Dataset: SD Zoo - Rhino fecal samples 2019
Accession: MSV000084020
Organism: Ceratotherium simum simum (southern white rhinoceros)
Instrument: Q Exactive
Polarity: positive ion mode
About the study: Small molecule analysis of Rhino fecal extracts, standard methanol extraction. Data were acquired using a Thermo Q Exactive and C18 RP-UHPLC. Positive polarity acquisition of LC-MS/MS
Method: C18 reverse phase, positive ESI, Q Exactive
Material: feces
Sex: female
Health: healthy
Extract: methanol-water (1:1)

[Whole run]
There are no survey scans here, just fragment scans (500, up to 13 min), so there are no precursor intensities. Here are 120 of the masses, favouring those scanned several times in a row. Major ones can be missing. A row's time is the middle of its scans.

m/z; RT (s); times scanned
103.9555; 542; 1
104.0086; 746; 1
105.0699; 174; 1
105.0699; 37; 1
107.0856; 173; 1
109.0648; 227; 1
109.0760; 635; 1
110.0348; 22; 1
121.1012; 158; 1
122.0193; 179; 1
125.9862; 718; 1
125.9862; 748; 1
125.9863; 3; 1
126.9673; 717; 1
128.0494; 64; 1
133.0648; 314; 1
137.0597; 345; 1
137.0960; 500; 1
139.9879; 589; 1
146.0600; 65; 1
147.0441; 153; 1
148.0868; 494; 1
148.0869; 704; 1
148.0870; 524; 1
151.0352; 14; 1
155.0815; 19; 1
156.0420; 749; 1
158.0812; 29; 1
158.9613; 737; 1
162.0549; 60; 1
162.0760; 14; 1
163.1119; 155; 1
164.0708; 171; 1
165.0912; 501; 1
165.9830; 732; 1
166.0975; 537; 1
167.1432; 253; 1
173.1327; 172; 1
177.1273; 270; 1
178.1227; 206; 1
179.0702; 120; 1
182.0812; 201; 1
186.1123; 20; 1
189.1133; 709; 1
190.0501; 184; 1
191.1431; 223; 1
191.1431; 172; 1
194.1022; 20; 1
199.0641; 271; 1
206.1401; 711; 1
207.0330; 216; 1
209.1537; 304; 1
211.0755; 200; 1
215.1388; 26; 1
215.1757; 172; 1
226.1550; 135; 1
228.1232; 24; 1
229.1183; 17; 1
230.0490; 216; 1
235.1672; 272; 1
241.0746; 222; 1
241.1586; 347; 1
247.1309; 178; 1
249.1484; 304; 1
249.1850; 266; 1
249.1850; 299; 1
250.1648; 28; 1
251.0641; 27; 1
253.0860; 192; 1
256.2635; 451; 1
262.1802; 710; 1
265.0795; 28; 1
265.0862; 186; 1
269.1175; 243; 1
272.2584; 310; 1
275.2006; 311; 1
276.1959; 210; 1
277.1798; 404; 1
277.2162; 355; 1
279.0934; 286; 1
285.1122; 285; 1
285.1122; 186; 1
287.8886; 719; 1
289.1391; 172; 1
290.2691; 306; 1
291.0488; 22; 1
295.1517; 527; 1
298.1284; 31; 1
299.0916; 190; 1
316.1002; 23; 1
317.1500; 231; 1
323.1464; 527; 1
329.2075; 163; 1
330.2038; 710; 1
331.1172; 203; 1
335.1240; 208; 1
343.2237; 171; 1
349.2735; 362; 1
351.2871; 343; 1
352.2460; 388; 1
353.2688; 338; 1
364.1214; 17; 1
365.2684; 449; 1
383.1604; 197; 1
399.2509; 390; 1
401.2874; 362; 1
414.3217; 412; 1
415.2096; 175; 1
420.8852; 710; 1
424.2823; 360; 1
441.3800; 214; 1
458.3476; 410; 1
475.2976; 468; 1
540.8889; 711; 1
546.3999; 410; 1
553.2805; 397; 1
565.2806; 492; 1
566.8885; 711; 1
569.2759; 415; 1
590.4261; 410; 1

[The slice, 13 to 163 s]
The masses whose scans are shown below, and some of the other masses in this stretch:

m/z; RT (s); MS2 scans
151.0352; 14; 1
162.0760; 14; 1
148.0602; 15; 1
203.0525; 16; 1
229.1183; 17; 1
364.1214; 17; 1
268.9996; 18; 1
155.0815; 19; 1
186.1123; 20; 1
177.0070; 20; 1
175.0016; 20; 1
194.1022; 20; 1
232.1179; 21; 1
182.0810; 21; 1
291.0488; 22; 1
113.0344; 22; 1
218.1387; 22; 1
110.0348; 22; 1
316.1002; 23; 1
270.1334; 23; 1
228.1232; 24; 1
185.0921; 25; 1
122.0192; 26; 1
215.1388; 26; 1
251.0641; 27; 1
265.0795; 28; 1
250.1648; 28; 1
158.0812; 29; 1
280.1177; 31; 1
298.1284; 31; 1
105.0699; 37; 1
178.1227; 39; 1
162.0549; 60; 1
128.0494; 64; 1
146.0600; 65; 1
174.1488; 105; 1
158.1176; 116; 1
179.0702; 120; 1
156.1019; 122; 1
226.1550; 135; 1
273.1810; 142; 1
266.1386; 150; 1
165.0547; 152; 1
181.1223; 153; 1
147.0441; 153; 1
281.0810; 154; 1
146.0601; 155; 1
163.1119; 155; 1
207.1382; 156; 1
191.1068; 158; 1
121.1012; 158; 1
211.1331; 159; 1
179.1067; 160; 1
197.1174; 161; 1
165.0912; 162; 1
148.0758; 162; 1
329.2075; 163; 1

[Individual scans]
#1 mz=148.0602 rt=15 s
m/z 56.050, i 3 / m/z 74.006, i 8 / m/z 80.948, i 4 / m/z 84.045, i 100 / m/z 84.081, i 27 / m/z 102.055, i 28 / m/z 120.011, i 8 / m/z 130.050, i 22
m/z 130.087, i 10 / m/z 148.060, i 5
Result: C5H9NO4, [M+H]+: glutamic acid or an isomer (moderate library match). NC(CCC(=O)O)C(=O)O.
Peak formulas, by exact mass: 56.050 = C3H6N+ (C2H4O4 lost); 84.045 = C4H6NO+ (CH2O2 + H2O lost); 102.055 = C4H8NO2+ (CH2O2 lost); 130.050 = C5H8NO3+ (H2O lost); 148.060 = precursor

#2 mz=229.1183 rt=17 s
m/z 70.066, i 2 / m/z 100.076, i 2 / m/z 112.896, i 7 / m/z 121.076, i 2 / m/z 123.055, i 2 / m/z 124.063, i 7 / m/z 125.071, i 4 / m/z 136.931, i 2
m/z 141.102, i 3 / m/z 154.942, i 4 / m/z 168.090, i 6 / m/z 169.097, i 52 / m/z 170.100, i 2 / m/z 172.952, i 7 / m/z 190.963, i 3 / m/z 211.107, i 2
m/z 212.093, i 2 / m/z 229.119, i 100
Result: The ion is C10H17N2O4+.
Peak formulas, by exact mass: 100.076 = C5H10NO+; 124.063 = C6H8N2O+•; 125.071 = C6H9N2O+; 141.102 = C7H13N2O+ (C3H4O3 lost); 168.090 = C8H12N2O2+•; 169.097 = C8H13N2O2+ (C2H4O2 lost); 212.093 = C10H14NO4+ (NH3 lost); 229.119 = precursor

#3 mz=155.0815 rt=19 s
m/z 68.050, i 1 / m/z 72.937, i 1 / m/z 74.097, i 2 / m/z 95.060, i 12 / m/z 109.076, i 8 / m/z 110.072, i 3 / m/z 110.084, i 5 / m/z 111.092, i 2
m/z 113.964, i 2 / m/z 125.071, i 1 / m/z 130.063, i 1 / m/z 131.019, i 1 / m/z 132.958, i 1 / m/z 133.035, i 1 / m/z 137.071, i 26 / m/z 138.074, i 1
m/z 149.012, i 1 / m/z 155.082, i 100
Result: Ion C7H11N2O2+, likely [M+H]+ of C7H10N2O2; structure open.
Chance of each structure for C7H10N2O2 [M+H]+: 3-(1-methylimidazol-4-yl)propanoic acid, Cn1cnc(CCC(=O)O)c1 (0.10); none of these (0.90)
Peak formulas, by exact mass: 68.050 = C4H6N+ (C3H5NO2 lost); 95.060 = C5H7N2+ (C2H4O2 lost); 109.076 = C6H9N2+ (CH2O2 lost); 111.092 = C6H11N2+ (CO2 lost); 125.071 = C6H9N2O+ (CH2O lost); 137.071 = C7H9N2O+ (H2O lost); 155.082 = precursor

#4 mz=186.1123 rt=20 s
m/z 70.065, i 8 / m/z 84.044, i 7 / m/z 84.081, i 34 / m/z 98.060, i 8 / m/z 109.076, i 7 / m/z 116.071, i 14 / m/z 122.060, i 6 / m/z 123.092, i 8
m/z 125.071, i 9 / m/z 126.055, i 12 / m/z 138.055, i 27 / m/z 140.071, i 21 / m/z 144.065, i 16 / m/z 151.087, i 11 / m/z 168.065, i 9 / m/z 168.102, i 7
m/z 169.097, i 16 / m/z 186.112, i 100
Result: The ion is C9H16NO3+.
Peak formulas, by exact mass: 70.065 = C4H8N+; 84.044 = C4H6NO+; 84.081 = C5H10N+; 98.060 = C5H8NO+ (C4H8O2 lost); 116.071 = C5H10NO2+ (C4H6O lost); 122.060 = C7H8NO+; 126.055 = C6H8NO2+ (C3H8O lost); 138.055 = C7H8NO2+; 140.071 = C7H10NO2+ (C2H6O lost); 144.065 = C6H10NO3+ (C3H6 lost); 168.102 = C9H14NO2+ (H2O lost); 186.112 = precursor

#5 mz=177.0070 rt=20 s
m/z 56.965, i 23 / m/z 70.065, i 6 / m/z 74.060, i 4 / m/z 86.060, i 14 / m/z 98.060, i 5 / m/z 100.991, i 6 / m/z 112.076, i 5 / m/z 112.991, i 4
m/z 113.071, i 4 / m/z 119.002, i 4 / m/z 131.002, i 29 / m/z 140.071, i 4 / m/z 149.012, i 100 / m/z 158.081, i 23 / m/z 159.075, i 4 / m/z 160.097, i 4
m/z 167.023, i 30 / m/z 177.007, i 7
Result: Reads as calcium adduct ion (CaC4H9O5+).

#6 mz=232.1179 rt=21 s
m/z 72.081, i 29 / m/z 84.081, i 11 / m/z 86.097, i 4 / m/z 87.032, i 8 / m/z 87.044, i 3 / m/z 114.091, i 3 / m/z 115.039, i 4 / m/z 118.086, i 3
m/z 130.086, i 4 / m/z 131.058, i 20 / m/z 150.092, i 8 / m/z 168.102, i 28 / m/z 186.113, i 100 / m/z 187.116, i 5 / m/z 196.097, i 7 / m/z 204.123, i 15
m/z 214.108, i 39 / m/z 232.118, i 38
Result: The ion is C10H18NO5+. Class: Carboxylic acids and derivatives.
Chance of each structure: CC(C)C(NCC(=O)C(O)C(O)CO)C(=O)O as [M+H-H2O]+ (0.08); CC(C)C(C(=O)O)N1CC(O)CC1C(=O)O as [M+H]+ (0.05); none of these (0.87)
Peak formulas, by exact mass: 72.081 = C4H10N+; 84.081 = C5H10N+; 115.039 = C5H7O3+; 150.092 = C9H12NO+; 168.102 = C9H14NO2+ (CH2O2 + H2O lost); 186.113 = C9H16NO3+ (CH2O2 lost); 196.097 = C10H14NO3+ (2 H2O lost); 204.123 = C9H18NO4+ (CO lost); 214.108 = C10H16NO4+ (H2O lost); 232.118 = precursor

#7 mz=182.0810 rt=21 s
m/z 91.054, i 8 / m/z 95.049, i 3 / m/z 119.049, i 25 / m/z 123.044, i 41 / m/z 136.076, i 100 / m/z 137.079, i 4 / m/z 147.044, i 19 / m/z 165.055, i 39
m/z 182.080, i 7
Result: C9H11NO3, seen as [M+H]+. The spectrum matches Tyrosine, NC(Cc1ccc(O)cc1)C(=O)O (MSI level 2).
Peak formulas, by exact mass: 91.054 = C7H7+ (C2H5NO3 lost); 95.049 = C6H7O+ (C3H5NO2 lost); 119.049 = C8H7O+ (CH5NO2 lost); 123.044 = C7H7O2+ (C2H5NO lost); 136.076 = C8H10NO+ (CH2O2 lost); 147.044 = C9H7O2+ (H2O + NH3 lost); 165.055 = C9H9O3+ (NH3 lost); 182.080 = precursor

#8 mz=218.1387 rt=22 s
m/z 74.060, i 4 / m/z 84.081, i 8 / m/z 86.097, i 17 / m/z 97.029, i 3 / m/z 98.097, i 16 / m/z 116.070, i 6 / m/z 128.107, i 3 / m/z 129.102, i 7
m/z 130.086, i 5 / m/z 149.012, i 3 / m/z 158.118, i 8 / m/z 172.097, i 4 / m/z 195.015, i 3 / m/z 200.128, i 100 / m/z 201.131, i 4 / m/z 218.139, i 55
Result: The ion is C10H20NO4+.
Peak formulas, by exact mass: 84.081 = C5H10N+; 86.097 = C5H12N+; 98.097 = C6H12N+; 116.070 = C5H10NO2+; 130.086 = C6H12NO2+ (C4H8O2 lost); 158.118 = C8H16NO2+ (C2H4O2 lost); 200.128 = C10H18NO3+ (H2O lost); 218.139 = precursor

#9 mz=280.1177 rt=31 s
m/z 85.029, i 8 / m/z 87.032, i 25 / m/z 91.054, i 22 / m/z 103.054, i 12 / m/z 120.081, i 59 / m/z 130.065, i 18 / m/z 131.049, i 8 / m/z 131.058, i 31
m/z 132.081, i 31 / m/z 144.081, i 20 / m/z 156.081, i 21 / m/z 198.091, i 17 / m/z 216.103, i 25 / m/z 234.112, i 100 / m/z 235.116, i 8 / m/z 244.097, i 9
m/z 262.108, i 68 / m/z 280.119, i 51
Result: The ion is C14H18NO5+.
Peak formulas, by exact mass: 85.029 = C4H5O2+; 91.054 = C7H7+; 103.054 = C8H7+; 120.081 = C8H10N+; 130.065 = C9H8N+; 131.049 = C9H7O+; 132.081 = C9H10N+; 144.081 = C10H10N+; 156.081 = C11H10N+; 198.091 = C13H12NO+; 216.103 = C13H14NO2+ (CH2O2 + H2O lost); 234.112 = C13H16NO3+ (CH2O2 lost); 244.097 = C14H14NO3+ (2 H2O lost); 262.108 = C14H16NO4+ (H2O lost); 280.119 = precursor

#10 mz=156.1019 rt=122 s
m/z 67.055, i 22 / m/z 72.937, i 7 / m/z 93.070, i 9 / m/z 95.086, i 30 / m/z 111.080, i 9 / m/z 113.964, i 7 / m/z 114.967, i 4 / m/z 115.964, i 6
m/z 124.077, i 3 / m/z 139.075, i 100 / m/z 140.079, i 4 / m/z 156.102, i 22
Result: The ion is C8H14NO2+.
Peak formulas, by exact mass: 67.055 = C5H7+ (C3H7NO2 lost); 93.070 = C7H9+ (CH5NO2 lost); 95.086 = C7H11+ (CH3NO2 lost); 111.080 = C7H11O+ (CH3NO lost); 139.075 = C8H11O2+ (NH3 lost); 156.102 = precursor

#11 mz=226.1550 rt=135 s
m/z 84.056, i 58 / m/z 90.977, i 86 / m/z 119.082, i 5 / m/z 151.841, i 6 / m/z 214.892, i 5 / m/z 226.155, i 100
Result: By mass alone: 119.082 C4H11N2O2+, 84.056 C3H6N3+. No formula scored well. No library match.

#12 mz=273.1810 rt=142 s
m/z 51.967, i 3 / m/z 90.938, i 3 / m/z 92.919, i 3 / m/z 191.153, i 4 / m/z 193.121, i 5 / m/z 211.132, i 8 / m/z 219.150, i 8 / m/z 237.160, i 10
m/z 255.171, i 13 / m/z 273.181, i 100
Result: The ion is C13H25N2O4+.
Peak formulas, by exact mass: 193.121 = C12H17O2+; 211.132 = C12H19O3+ (CH6N2O lost); 219.150 = C13H19N2O+ (3 H2O lost); 237.160 = C13H21N2O2+ (2 H2O lost); 255.171 = C13H23N2O3+ (H2O lost); 273.181 = precursor

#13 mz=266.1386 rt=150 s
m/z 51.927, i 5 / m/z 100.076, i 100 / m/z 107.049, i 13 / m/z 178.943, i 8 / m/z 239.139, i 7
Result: The ion is C14H20NO4+.
Peak formulas, by exact mass: 100.076 = C5H10NO+; 107.049 = C7H7O+

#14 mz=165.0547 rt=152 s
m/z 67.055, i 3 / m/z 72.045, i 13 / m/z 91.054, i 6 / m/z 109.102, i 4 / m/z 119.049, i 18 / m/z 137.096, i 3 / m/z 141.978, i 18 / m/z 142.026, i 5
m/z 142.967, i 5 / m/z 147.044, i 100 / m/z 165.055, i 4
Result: The ion is C9H9O3+.
Peak formulas, by exact mass: 91.054 = C7H7+ (C2H2O3 lost); 119.049 = C8H7O+ (CH2O2 lost); 147.044 = C9H7O2+ (H2O lost); 165.055 = precursor

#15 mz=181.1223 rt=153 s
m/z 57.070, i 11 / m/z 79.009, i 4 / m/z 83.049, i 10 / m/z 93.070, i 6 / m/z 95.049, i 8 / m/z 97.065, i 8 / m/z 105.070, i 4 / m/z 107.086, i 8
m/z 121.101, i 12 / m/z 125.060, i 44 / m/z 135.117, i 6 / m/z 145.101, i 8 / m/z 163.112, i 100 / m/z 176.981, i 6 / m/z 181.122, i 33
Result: Ion C11H17O2+, likely [M+H]+ of C11H16O2; structure open.
Chance of each structure for C11H16O2 [M+H]+: 3-methyl-1-(7-oxabicyclo[2.2.1]heptan-2-yl)but-2-en-1-one, CC(C)=CC(=O)C1CC2CCC1O2 (0.10); 2,2-dimethyl-5,6,7,8-tetrahydro-3H-chromen-4-one, CC1(C)CC(=O)C2=C(CCCC2)O1 (0.06); CC(C)=CC(=O)CC1CCCC1=O (in silico) (0.03); none of these (0.81)
Peak formulas, by exact mass: 57.070 = C4H9+; 83.049 = C5H7O+ (C6H10O lost); 93.070 = C7H9+ (C4H8O2 lost); 95.049 = C6H7O+ (C5H10O lost); 97.065 = C6H9O+ (C5H8O lost); 107.086 = C8H11+ (C3H6O2 lost); 121.101 = C9H13+ (C2H4O2 lost); 125.060 = C7H9O2+ (C4H8 lost); 135.117 = C10H15+ (CH2O2 lost); 145.101 = C11H13+ (2 H2O lost); 163.112 = C11H15O+ (H2O lost); 181.122 = precursor

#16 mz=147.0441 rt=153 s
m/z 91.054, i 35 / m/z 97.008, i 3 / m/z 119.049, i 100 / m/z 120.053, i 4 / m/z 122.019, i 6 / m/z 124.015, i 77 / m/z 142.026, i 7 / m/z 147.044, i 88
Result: The ion is C9H7O2+.
Peak formulas, by exact mass: 91.054 = C7H7+ (C2O2 lost); 119.049 = C8H7O+ (CO lost); 147.044 = precursor

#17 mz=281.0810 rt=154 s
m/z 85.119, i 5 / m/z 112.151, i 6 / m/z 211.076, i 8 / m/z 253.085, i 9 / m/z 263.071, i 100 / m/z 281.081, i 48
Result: Ion C17H13O4+, likely [M+H]+ of C17H12O4; structure open.
Peak formulas, by exact mass: 211.076 = C14H11O2+ (C3H2O2 lost); 263.071 = C17H11O3+ (H2O lost); 281.081 = precursor

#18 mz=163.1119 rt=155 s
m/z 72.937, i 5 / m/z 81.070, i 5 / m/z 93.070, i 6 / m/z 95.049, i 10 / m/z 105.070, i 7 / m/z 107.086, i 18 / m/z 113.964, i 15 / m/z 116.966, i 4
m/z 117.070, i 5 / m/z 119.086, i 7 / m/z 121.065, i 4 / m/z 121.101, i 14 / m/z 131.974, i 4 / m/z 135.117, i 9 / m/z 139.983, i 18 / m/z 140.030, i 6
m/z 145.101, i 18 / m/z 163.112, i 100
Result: The ion is C11H15O+.
Peak formulas, by exact mass: 81.070 = C6H9+ (C5H6O lost); 93.070 = C7H9+ (C4H6O lost); 95.049 = C6H7O+ (C5H8 lost); 105.070 = C8H9+ (C3H6O lost); 107.086 = C8H11+ (C3H4O lost); 117.070 = C9H9+ (C2H6O lost); 119.086 = C9H11+ (C2H4O lost); 121.065 = C8H9O+ (C3H6 lost); 121.101 = C9H13+ (C2H2O lost); 135.117 = C10H15+ (CO lost); 145.101 = C11H13+ (H2O lost); 163.112 = precursor

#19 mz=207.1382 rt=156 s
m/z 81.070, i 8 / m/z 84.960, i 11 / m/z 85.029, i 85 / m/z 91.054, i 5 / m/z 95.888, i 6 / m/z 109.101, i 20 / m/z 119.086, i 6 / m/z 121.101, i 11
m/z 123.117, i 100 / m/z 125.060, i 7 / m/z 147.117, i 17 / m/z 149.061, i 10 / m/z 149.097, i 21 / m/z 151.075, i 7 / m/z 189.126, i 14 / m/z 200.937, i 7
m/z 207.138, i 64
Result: The ion is C13H19O2+.
Peak formulas, by exact mass: 81.070 = C6H9+; 85.029 = C4H5O2+; 91.054 = C7H7+; 109.101 = C8H13+ (C5H6O2 lost); 119.086 = C9H11+ (C4H8O2 lost); 121.101 = C9H13+ (C4H6O2 lost); 123.117 = C9H15+ (C4H4O2 lost); 125.060 = C7H9O2+ (C6H10 lost); 147.117 = C11H15+ (C2H4O2 lost); 149.061 = C9H9O2+ (C4H10 lost); 149.097 = C10H13O+ (C3H6O lost); 151.075 = C9H11O2+ (C4H8 lost); 207.138 = precursor

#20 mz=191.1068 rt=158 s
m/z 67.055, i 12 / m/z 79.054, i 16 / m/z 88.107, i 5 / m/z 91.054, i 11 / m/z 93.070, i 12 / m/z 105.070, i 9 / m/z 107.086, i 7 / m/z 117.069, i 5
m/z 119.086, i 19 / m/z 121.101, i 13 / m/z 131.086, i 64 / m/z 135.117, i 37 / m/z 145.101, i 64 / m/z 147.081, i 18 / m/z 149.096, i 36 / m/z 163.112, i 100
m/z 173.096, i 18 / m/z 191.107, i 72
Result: The ion is C12H15O2+.
Peak formulas, by exact mass: 67.055 = C5H7+; 79.054 = C6H7+; 91.054 = C7H7+; 93.070 = C7H9+ (C5H6O2 lost); 105.070 = C8H9+ (C4H6O2 lost); 107.086 = C8H11+ (C4H4O2 lost); 117.069 = C9H9+ (C3H6O2 lost); 119.086 = C9H11+ (C3H4O2 lost); 121.101 = C9H13+ (C3H2O2 lost); 131.086 = C10H11+ (C2H4O2 lost); 135.117 = C10H15+ (C2O2 lost); 145.101 = C11H13+ (CH2O2 lost); 147.081 = C10H11O+ (C2H4O lost); 149.096 = C10H13O+ (C2H2O lost); 163.112 = C11H15O+ (CO lost); 173.096 = C12H13O+ (H2O lost); 191.107 = precursor

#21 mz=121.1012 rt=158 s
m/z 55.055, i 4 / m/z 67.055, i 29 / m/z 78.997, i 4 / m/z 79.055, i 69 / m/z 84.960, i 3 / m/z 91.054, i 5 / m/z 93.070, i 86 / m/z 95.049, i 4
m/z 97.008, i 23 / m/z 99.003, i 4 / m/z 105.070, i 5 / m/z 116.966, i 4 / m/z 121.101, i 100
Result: The ion is C9H13+.
Peak formulas, by exact mass: 55.055 = C4H7+ (C5H6 lost); 67.055 = C5H7+ (C4H6 lost); 79.055 = C6H7+ (C3H6 lost); 91.054 = C7H7+ (C2H6 lost); 93.070 = C7H9+ (C2H4 lost); 105.070 = C8H9+ (CH4 lost); 121.101 = precursor

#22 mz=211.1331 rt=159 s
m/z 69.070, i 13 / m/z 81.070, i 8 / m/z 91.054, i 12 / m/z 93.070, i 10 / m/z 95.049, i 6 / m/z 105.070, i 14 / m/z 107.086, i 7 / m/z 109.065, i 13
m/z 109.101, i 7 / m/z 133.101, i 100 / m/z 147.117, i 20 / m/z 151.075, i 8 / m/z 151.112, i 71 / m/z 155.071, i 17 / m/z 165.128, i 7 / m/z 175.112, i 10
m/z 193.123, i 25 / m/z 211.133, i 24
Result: Jasmonic acid, C12H18O3, [M+H]+, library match (level 2). SMILES CCC=CCC1C(=O)CCC1CC(=O)O.
Peak formulas, by exact mass: 69.070 = C5H9+ (piece *CC=CCC); 81.070 = C6H9+; 91.054 = C7H7+; 93.070 = C7H9+; 95.049 = C6H7O+; 105.070 = C8H9+; 107.086 = C8H11+; 109.065 = C7H9O+; 109.101 = C8H13+; 133.101 = C10H13+ (C2H6O3 lost); 147.117 = C11H15+ (CH2O2 + H2O lost); 151.075 = C9H11O2+ (C3H8O lost); 151.112 = C10H15O+ (piece *C1CCC(=O)C1CC=CCC); 155.071 = C8H11O3+ (piece *CC1C(=O)CCC1CC(=O)O); 165.128 = C11H17O+ (CH2O2 lost); 175.112 = C12H15O+ (2 H2O lost); 193.123 = C12H17O2+ (H2O lost); 211.133 = precursor

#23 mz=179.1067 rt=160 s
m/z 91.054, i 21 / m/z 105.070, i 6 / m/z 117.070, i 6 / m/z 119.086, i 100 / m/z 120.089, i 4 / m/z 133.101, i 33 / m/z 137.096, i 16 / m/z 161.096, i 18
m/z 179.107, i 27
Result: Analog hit: 3-hydroxy-4,6-nonadienoic acid | CCC=CC=CC(O)CC(=O)O | [M+H-H2O]+ | delta +26.0157 | +C2H2. Ion formula C11H15O2+. Likely change: C2H2 more (two carbons and a double bond). The link is tentative.
Peak formulas, by exact mass: 91.054 = C7H7+ (C4H8O2 lost); 105.070 = C8H9+ (C3H6O2 lost); 117.070 = C9H9+ (C2H6O2 lost); 119.086 = C9H11+ (C2H4O2 lost); 133.101 = C10H13+ (CH2O2 lost); 137.096 = C9H13O+ (C2H2O lost); 161.096 = C11H13O+ (H2O lost); 179.107 = precursor

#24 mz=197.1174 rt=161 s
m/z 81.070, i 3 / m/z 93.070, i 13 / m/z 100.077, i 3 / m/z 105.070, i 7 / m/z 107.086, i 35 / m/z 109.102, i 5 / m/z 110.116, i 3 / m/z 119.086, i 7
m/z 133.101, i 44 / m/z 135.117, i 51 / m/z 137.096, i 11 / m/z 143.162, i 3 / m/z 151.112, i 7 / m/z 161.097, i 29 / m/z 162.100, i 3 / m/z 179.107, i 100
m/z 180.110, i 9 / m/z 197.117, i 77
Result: Putatively Loliolide (C11H16O3, [M+H]+): CC1(C)CC(O)CC2(C)OC(=O)C=C12.
Peak formulas, by exact mass: 81.070 = C6H9+; 93.070 = C7H9+; 105.070 = C8H9+ (C3H8O3 lost); 107.086 = C8H11+ (C3H6O3 lost); 109.102 = C8H13+ (C3H4O3 lost); 119.086 = C9H11+ (C2H6O3 lost); 133.101 = C10H13+ (CH2O2 + H2O lost); 135.117 = C10H15+ (CH2O3 lost); 137.096 = C9H13O+ (C2H4O2 lost); 151.112 = C10H15O+ (CH2O2 lost); 161.097 = C11H13O+ (2 H2O lost); 179.107 = C11H15O2+ (H2O lost); 197.117 = precursor

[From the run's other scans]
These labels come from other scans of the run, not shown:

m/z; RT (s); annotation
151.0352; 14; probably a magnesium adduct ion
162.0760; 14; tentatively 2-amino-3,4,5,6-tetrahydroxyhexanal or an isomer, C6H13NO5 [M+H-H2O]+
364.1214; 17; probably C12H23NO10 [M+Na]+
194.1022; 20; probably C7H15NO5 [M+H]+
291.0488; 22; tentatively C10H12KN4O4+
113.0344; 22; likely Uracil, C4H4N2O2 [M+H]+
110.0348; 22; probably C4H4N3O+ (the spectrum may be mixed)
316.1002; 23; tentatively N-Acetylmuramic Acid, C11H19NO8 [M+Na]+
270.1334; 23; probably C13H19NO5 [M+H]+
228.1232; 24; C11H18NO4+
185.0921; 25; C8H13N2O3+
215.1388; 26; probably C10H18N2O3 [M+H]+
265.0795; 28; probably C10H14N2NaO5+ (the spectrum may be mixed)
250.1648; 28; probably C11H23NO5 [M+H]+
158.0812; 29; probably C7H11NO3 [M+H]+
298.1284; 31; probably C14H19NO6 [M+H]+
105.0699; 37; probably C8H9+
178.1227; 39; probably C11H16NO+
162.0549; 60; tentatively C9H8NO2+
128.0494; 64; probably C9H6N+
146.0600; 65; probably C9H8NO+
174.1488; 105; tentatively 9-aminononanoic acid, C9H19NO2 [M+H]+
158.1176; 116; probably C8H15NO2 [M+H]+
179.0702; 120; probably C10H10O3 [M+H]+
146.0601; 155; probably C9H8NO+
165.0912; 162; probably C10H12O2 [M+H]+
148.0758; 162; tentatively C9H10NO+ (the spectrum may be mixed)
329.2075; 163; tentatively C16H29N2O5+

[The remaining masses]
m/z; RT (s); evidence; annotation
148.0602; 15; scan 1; tentatively glutamic acid or an isomer, C5H9NO4 [M+H]+
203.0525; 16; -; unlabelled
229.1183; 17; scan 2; C10H17N2O4+
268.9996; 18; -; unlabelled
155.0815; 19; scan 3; probably C7H10N2O2 [M+H]+
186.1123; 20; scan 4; C9H16NO3+
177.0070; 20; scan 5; probably a calcium adduct ion
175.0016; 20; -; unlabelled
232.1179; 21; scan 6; C10H18NO5+
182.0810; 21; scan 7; putatively Tyrosine, C9H11NO3 [M+H]+
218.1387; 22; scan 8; C10H20NO4+
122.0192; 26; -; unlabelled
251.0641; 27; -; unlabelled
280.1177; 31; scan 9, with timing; probably [M+H-H2O]+ of the molecule that gives 298.1284 (C14H19NO6)
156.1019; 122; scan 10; C8H14NO2+
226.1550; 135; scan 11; unlabelled
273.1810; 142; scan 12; C13H25N2O4+
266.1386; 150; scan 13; C14H20NO4+
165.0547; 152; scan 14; C9H9O3+
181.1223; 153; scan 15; probably C11H16O2 [M+H]+
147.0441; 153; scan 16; C9H7O2+
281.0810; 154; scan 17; probably C17H12O4 [M+H]+
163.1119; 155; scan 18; C11H15O+
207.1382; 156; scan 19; C13H19O2+
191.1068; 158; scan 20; C12H15O2+
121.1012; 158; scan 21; C9H13+
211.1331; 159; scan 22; putatively Jasmonic acid, C12H18O3 [M+H]+
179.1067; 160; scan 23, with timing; probably [M+H-H2O]+ of the molecule that gives 197.1174 (putatively Loliolide)
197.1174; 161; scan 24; putatively Loliolide, C11H16O3 [M+H]+

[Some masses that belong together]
- At 31 s, 2 masses probably come from one molecule, C14H19NO6: 298.1284 [M+H]+ and 280.1177 [M+H-H2O]+.
- At 161 s, 2 masses probably come from one molecule, putatively Loliolide (C11H16O3): 197.1174 [M+H]+ and 179.1067 [M+H-H2O]+.